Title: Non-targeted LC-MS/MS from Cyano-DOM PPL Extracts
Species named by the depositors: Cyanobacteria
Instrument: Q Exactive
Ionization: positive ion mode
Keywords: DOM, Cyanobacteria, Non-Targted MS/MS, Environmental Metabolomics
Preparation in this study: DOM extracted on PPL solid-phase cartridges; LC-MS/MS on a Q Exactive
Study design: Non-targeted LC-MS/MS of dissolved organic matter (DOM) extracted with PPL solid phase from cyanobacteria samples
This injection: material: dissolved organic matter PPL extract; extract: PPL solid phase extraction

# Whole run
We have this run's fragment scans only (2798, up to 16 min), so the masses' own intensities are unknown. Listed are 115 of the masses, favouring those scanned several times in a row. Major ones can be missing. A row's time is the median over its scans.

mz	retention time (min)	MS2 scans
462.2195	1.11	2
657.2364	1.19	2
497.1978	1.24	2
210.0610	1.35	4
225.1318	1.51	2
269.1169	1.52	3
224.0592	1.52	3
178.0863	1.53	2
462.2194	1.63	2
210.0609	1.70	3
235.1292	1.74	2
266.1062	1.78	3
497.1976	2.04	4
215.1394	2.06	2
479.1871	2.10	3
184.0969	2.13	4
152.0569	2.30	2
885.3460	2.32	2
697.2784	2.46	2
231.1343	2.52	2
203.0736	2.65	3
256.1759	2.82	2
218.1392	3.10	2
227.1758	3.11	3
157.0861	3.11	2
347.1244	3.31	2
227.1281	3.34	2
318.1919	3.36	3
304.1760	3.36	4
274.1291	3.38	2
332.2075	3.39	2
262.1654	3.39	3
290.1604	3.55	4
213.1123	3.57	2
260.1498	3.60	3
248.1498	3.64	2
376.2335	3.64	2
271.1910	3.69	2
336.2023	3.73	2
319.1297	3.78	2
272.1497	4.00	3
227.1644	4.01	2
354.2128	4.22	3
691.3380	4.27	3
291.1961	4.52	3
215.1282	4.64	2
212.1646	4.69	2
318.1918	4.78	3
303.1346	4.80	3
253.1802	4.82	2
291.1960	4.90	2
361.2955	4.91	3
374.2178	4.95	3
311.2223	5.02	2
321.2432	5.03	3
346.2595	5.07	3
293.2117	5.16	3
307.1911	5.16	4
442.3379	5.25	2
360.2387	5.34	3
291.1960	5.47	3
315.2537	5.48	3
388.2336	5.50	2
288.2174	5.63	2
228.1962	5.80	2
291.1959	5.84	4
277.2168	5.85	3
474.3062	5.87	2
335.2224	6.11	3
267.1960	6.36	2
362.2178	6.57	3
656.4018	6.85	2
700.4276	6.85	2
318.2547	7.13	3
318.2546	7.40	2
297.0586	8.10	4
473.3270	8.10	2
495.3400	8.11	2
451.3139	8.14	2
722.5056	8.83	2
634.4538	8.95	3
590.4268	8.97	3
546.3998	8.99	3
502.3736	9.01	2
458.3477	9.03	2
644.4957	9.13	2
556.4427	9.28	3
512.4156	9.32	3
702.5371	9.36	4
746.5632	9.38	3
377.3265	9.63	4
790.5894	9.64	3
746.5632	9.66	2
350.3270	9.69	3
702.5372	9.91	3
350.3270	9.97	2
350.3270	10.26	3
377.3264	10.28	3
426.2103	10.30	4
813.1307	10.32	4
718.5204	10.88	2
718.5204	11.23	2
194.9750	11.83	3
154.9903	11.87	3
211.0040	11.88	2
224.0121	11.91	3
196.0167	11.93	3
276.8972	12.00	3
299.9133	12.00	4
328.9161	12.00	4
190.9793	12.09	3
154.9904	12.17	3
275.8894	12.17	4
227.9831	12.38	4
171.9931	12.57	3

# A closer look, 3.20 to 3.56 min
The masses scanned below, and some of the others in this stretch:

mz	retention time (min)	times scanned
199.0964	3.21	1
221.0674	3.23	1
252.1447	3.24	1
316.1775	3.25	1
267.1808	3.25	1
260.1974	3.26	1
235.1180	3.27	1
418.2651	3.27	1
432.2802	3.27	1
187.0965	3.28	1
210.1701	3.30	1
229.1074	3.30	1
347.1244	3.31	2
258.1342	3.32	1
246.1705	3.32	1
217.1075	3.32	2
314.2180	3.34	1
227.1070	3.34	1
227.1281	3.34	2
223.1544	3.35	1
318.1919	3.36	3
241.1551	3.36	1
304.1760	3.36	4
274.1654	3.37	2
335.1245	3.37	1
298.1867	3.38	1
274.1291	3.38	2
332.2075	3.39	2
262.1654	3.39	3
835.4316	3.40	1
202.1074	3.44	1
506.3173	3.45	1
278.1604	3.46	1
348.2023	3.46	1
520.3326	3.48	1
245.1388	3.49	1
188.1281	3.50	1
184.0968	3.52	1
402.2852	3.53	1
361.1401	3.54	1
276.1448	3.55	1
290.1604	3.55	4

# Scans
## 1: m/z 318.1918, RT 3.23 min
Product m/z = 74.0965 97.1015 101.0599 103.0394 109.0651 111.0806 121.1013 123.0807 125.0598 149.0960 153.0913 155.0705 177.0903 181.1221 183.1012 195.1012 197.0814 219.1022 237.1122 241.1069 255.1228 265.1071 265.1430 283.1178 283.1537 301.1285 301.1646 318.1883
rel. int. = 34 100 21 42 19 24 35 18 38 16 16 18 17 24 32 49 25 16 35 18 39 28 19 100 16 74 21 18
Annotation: Neutral losses: NH3 to 301.1646, H2O + NH3 to 283.1537. Ion formula probably C15H28NO6+.

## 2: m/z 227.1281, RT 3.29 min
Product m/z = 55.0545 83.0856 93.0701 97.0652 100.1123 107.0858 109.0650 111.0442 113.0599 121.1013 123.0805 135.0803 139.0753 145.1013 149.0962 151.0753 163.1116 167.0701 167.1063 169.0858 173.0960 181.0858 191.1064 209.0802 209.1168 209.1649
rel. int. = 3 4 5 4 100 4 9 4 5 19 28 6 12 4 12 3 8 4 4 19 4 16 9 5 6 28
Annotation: Neutral losses: C2H6O to 181.0858. Fragments: 169.0858 C9H13O3+, 123.0805 C8H11O+, 121.1013 C9H13+. Ion C12H19O4+, likely [M+H]+ of C12H18O4; structure open.

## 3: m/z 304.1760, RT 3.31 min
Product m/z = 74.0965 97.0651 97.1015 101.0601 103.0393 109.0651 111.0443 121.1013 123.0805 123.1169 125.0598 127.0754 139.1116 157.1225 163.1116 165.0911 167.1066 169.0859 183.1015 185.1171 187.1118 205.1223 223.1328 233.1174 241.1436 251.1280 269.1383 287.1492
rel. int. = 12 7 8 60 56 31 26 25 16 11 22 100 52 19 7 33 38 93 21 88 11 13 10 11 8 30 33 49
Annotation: Ion formula C14H26NO6+; adduct and structure open.

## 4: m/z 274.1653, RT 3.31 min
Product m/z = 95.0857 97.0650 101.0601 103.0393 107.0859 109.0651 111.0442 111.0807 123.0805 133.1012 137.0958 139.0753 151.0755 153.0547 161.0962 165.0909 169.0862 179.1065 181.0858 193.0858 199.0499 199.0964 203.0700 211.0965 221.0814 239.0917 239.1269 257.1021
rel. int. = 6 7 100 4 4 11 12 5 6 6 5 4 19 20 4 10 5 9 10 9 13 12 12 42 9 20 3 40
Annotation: Ion formula probably C13H24NO5+.

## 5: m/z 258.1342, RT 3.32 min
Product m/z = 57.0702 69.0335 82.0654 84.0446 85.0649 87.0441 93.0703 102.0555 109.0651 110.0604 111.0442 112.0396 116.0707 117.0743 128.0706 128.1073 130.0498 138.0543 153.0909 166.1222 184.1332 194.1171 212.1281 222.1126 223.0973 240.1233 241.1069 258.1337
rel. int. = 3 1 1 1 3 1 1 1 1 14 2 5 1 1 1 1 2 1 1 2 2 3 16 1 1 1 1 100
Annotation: Ion formula C12H20NO5+; adduct and structure open.

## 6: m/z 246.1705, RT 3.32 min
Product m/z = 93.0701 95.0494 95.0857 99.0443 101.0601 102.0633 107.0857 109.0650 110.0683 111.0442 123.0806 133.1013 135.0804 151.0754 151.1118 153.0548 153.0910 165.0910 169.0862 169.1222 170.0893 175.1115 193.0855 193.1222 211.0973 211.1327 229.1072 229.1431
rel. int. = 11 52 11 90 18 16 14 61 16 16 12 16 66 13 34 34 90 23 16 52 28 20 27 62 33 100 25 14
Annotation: Assigned product ions: 211.1327 C12H19O3+, 153.0910 C9H13O2+, 135.0804 C9H11O+, 99.0443 C5H7O2+. Ion formula C12H24NO4+; adduct and structure open.

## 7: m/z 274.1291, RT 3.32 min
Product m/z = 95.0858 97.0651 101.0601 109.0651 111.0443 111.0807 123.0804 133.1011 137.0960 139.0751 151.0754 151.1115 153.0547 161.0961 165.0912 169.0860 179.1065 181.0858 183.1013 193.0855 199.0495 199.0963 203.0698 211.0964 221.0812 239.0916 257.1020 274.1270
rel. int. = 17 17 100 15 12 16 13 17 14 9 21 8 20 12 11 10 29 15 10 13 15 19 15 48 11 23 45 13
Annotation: Ion formula C12H20NO6+; adduct and structure open.

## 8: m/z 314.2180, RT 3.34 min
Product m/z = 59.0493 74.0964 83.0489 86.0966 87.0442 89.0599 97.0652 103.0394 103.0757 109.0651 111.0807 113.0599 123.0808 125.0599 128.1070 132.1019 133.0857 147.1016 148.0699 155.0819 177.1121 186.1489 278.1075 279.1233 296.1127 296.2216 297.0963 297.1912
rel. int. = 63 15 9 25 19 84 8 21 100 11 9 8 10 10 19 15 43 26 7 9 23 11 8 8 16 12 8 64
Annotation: Fragments: 297.1912 C13H29O7+, 103.0757 C5H11O2+, 89.0599 C4H9O2+. Ion formula C13H32NO7+; adduct and structure open.

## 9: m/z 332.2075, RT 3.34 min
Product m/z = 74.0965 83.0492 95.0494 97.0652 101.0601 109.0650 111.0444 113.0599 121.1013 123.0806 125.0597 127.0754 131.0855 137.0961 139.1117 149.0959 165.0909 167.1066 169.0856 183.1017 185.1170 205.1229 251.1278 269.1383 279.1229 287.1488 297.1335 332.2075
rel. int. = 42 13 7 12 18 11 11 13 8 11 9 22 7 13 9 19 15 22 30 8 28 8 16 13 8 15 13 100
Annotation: Neutral losses: C2H7N to 287.1488. Ion formula C16H30NO6+; adduct and structure open. This scan alone may not settle the call.

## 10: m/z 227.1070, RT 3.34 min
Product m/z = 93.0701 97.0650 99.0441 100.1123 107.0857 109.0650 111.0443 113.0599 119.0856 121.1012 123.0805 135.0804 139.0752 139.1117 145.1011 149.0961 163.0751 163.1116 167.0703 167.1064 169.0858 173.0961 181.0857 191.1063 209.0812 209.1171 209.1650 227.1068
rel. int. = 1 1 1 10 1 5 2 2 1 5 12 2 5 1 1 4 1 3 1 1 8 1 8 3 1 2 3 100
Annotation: Assigned ions: 139.0752 C8H11O2+, 135.0804 C9H11O+, 123.0805 C8H11O+, 109.0650 C7H9O+. Ion formula probably C15H15O2+.

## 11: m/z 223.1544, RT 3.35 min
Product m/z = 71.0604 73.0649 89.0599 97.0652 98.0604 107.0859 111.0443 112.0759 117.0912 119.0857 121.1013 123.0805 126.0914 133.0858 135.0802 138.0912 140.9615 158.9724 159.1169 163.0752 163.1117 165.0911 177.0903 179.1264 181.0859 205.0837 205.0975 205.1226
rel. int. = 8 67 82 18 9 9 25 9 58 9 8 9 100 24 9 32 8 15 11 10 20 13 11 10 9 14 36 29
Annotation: By mass alone: 138.0912 C8H12NO+, 126.0914 C7H12NO+, 117.0912 C6H13O2+, 89.0599 C4H9O2+, 73.0649 C4H9O+. No formula scored well. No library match.

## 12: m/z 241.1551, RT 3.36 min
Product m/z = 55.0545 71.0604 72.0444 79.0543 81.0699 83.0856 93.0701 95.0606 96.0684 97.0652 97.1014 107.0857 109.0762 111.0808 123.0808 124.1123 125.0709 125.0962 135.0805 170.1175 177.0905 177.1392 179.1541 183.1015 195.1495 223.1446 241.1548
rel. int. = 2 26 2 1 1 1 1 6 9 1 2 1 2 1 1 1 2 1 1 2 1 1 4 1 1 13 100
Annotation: Fragments: 223.1446 C12H19N2O2+, 95.0606 C5H7N2+, 71.0604 C3H7N2+. Ion formula C12H21N2O3+; adduct and structure open.

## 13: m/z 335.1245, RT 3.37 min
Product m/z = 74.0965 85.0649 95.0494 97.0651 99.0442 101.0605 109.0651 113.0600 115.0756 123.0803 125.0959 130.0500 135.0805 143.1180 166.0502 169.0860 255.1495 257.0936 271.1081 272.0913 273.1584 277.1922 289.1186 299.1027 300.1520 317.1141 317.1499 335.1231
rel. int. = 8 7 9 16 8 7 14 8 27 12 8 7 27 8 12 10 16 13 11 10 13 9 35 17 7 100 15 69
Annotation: Fragments: 317.1141 C16H17N2O5+, 299.1027 C16H15N2O4+, 289.1186 C15H17N2O4+, 135.0805 C9H11O+, 115.0756 C6H11O2+, 97.0651 C6H9O+. Ion C16H19N2O6+, likely [M+H]+ of C16H18N2O6; structure open.

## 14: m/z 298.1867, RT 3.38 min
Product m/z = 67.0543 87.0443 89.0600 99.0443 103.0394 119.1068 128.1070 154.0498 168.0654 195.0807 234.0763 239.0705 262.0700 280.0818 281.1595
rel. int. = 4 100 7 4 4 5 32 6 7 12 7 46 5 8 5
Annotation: Ion formula C12H28NO7+; adduct and structure open. This scan alone may not settle the call.

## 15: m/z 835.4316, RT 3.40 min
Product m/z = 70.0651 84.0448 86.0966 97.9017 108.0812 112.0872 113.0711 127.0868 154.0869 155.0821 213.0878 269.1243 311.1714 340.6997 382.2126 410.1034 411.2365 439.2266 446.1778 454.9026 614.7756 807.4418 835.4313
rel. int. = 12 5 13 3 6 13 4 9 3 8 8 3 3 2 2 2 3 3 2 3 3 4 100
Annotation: By mass alone: 155.0821 C7H11N2O2+, 127.0868 C6H11N2O+, 112.0872 C5H10N3+, 86.0966 C5H12N+, 70.0651 C4H8N+. No formula scored well. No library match.

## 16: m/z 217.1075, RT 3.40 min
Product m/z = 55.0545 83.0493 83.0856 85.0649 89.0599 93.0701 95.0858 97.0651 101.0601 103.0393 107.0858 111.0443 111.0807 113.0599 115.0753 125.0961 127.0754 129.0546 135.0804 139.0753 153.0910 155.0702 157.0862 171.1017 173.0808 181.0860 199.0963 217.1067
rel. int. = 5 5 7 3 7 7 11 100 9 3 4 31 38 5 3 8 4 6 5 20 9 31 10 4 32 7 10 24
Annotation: Ion formula C10H17O5+; adduct and structure open.

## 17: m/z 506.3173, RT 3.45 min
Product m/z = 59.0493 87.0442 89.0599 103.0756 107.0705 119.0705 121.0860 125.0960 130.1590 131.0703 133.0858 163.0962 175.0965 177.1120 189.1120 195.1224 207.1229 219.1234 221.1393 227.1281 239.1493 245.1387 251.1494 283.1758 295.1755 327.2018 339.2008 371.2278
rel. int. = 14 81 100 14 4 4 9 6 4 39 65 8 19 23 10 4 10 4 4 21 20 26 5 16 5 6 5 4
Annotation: Ion C21H48NO12+, likely [M+NH4]+ of C21H44O12; structure open.

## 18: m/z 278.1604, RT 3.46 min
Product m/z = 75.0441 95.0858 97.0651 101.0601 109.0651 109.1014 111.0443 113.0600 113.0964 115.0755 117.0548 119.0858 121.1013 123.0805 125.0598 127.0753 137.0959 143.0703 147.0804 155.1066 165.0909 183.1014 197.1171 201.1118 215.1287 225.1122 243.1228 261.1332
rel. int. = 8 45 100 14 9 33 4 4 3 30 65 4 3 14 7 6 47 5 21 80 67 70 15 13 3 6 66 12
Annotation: Ion C12H24NO6+, likely [M+NH4]+ of C12H20O6; structure open.

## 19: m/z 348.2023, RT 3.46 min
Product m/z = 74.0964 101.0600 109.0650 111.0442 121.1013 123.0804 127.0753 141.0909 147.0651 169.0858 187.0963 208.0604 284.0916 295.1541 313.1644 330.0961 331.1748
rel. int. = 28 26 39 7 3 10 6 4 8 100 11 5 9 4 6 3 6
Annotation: Assigned ions: 187.0963 C9H15O4+, 169.0858 C9H13O3+, 109.0650 C7H9O+, 101.0600 C5H9O2+. Ion formula C16H30NO7+; adduct and structure open.

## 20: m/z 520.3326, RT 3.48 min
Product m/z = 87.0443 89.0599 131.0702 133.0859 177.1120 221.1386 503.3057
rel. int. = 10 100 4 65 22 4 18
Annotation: Fragments: 177.1120 C8H17O4+, 133.0859 C6H13O3+, 89.0599 C4H9O2+. Level 2: undecaethylene glycol | C22H46O12 | [M+NH4]+ | OCCOCCOCCOCCOCCOCCOCCOCCOCCOCCOCCO

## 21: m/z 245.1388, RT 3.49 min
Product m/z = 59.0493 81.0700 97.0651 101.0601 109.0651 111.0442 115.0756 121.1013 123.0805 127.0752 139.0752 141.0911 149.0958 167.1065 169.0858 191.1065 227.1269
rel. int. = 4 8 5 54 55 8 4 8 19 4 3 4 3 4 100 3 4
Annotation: Ion formula C12H21O5+; adduct and structure open.

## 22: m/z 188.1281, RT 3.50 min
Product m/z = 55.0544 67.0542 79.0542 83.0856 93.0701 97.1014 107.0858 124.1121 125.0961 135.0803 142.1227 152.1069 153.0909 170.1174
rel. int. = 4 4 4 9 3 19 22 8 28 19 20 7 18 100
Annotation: Neutral losses: H2O to 170.1174, H2O + NH3 to 153.0909, CH2O2 to 142.1227. Assigned product ions: 170.1174 C9H16NO2+, 125.0961 C8H13O+, 107.0858 C8H11+. [M+H]+ of C9H17NO3; best candidate, uncertain: 9-amino-9-oxononanoic acid, NC(=O)CCCCCCCC(=O)O.
Structure candidates for C9H17NO3 [M+H]+, most likely first: 9-amino-9-oxononanoic acid, NC(=O)CCCCCCCC(=O)O (0.53); 8-amino-7-oxononanoic acid, CC(N)C(=O)CCCCCC(=O)O (0.07); 8-amino-2-methyl-8-oxooctanoic acid, CC(CCCCCC(N)=O)C(=O)O (0.05); not listed (0.35)

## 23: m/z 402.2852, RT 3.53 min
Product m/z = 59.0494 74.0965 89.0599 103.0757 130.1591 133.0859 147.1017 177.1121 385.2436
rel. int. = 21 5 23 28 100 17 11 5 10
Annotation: Ion C21H40NO6+; neutral C21H39NO6, RDBE 3; structure open.

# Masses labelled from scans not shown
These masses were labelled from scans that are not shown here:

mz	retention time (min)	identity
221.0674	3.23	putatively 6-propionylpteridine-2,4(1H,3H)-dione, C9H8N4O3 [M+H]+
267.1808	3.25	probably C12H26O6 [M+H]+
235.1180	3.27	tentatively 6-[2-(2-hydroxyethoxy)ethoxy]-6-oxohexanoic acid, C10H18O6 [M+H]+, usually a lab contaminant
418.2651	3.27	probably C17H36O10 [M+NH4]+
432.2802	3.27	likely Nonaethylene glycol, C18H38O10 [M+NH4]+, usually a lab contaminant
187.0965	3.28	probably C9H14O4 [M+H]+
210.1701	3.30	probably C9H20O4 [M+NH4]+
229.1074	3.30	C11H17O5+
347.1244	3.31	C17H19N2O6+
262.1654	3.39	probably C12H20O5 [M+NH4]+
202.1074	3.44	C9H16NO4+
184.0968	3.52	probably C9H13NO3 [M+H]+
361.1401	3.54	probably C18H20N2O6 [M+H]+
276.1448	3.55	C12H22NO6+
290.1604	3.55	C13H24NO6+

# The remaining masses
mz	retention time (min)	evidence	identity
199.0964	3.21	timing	probably [M+H-2H2O]+ of the molecule that gives 235.1180 (C10H18O6), usually a lab contaminant
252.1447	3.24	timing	probably [M+NH4]+ of the molecule that gives 235.1180 (C10H18O6), usually a lab contaminant
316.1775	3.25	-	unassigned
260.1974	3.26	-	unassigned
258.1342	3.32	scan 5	C12H20NO5+
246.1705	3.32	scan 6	C12H24NO4+
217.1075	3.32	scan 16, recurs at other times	C10H17O5+ (perhaps background, or a peak's tail)
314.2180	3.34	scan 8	C13H32NO7+
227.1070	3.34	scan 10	tentatively C15H15O2+
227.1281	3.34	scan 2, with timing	probably [M+H-H2O]+ of the molecule that gives 262.1654 (C12H20O5)
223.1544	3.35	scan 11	unassigned
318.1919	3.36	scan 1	tentatively C15H28NO6+
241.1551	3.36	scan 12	C12H21N2O3+
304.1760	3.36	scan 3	C14H26NO6+
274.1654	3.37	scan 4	tentatively C13H24NO5+
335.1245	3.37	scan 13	probably C16H18N2O6 [M+H]+
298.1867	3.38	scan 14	probably C12H28NO7+
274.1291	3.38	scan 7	C12H20NO6+
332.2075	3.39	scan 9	probably C16H30NO6+
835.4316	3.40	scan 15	unassigned
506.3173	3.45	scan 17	probably C21H44O12 [M+NH4]+
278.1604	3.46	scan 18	probably C12H20O6 [M+NH4]+
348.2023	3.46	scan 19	C16H30NO7+
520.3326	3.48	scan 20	putatively undecaethylene glycol, C22H46O12 [M+NH4]+, usually a lab contaminant
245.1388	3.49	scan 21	C12H21O5+
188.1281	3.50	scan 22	tentatively 9-amino-9-oxononanoic acid, C9H17NO3 [M+H]+
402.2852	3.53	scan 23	C21H40NO6+

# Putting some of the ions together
- At 3.27 min, 3 masses probably come from one molecule, tentatively 6-[2-(2-hydroxyethoxy)ethoxy]-6-oxohexanoic acid (C10H18O6), usually a lab contaminant: 235.1180 [M+H]+, 252.1447 [M+NH4]+ and 199.0964 [M+H-2H2O]+.
- At 3.39 min, 2 masses probably come from one molecule, C12H20O5: 262.1654 [M+NH4]+ and 227.1281 [M+H-H2O]+.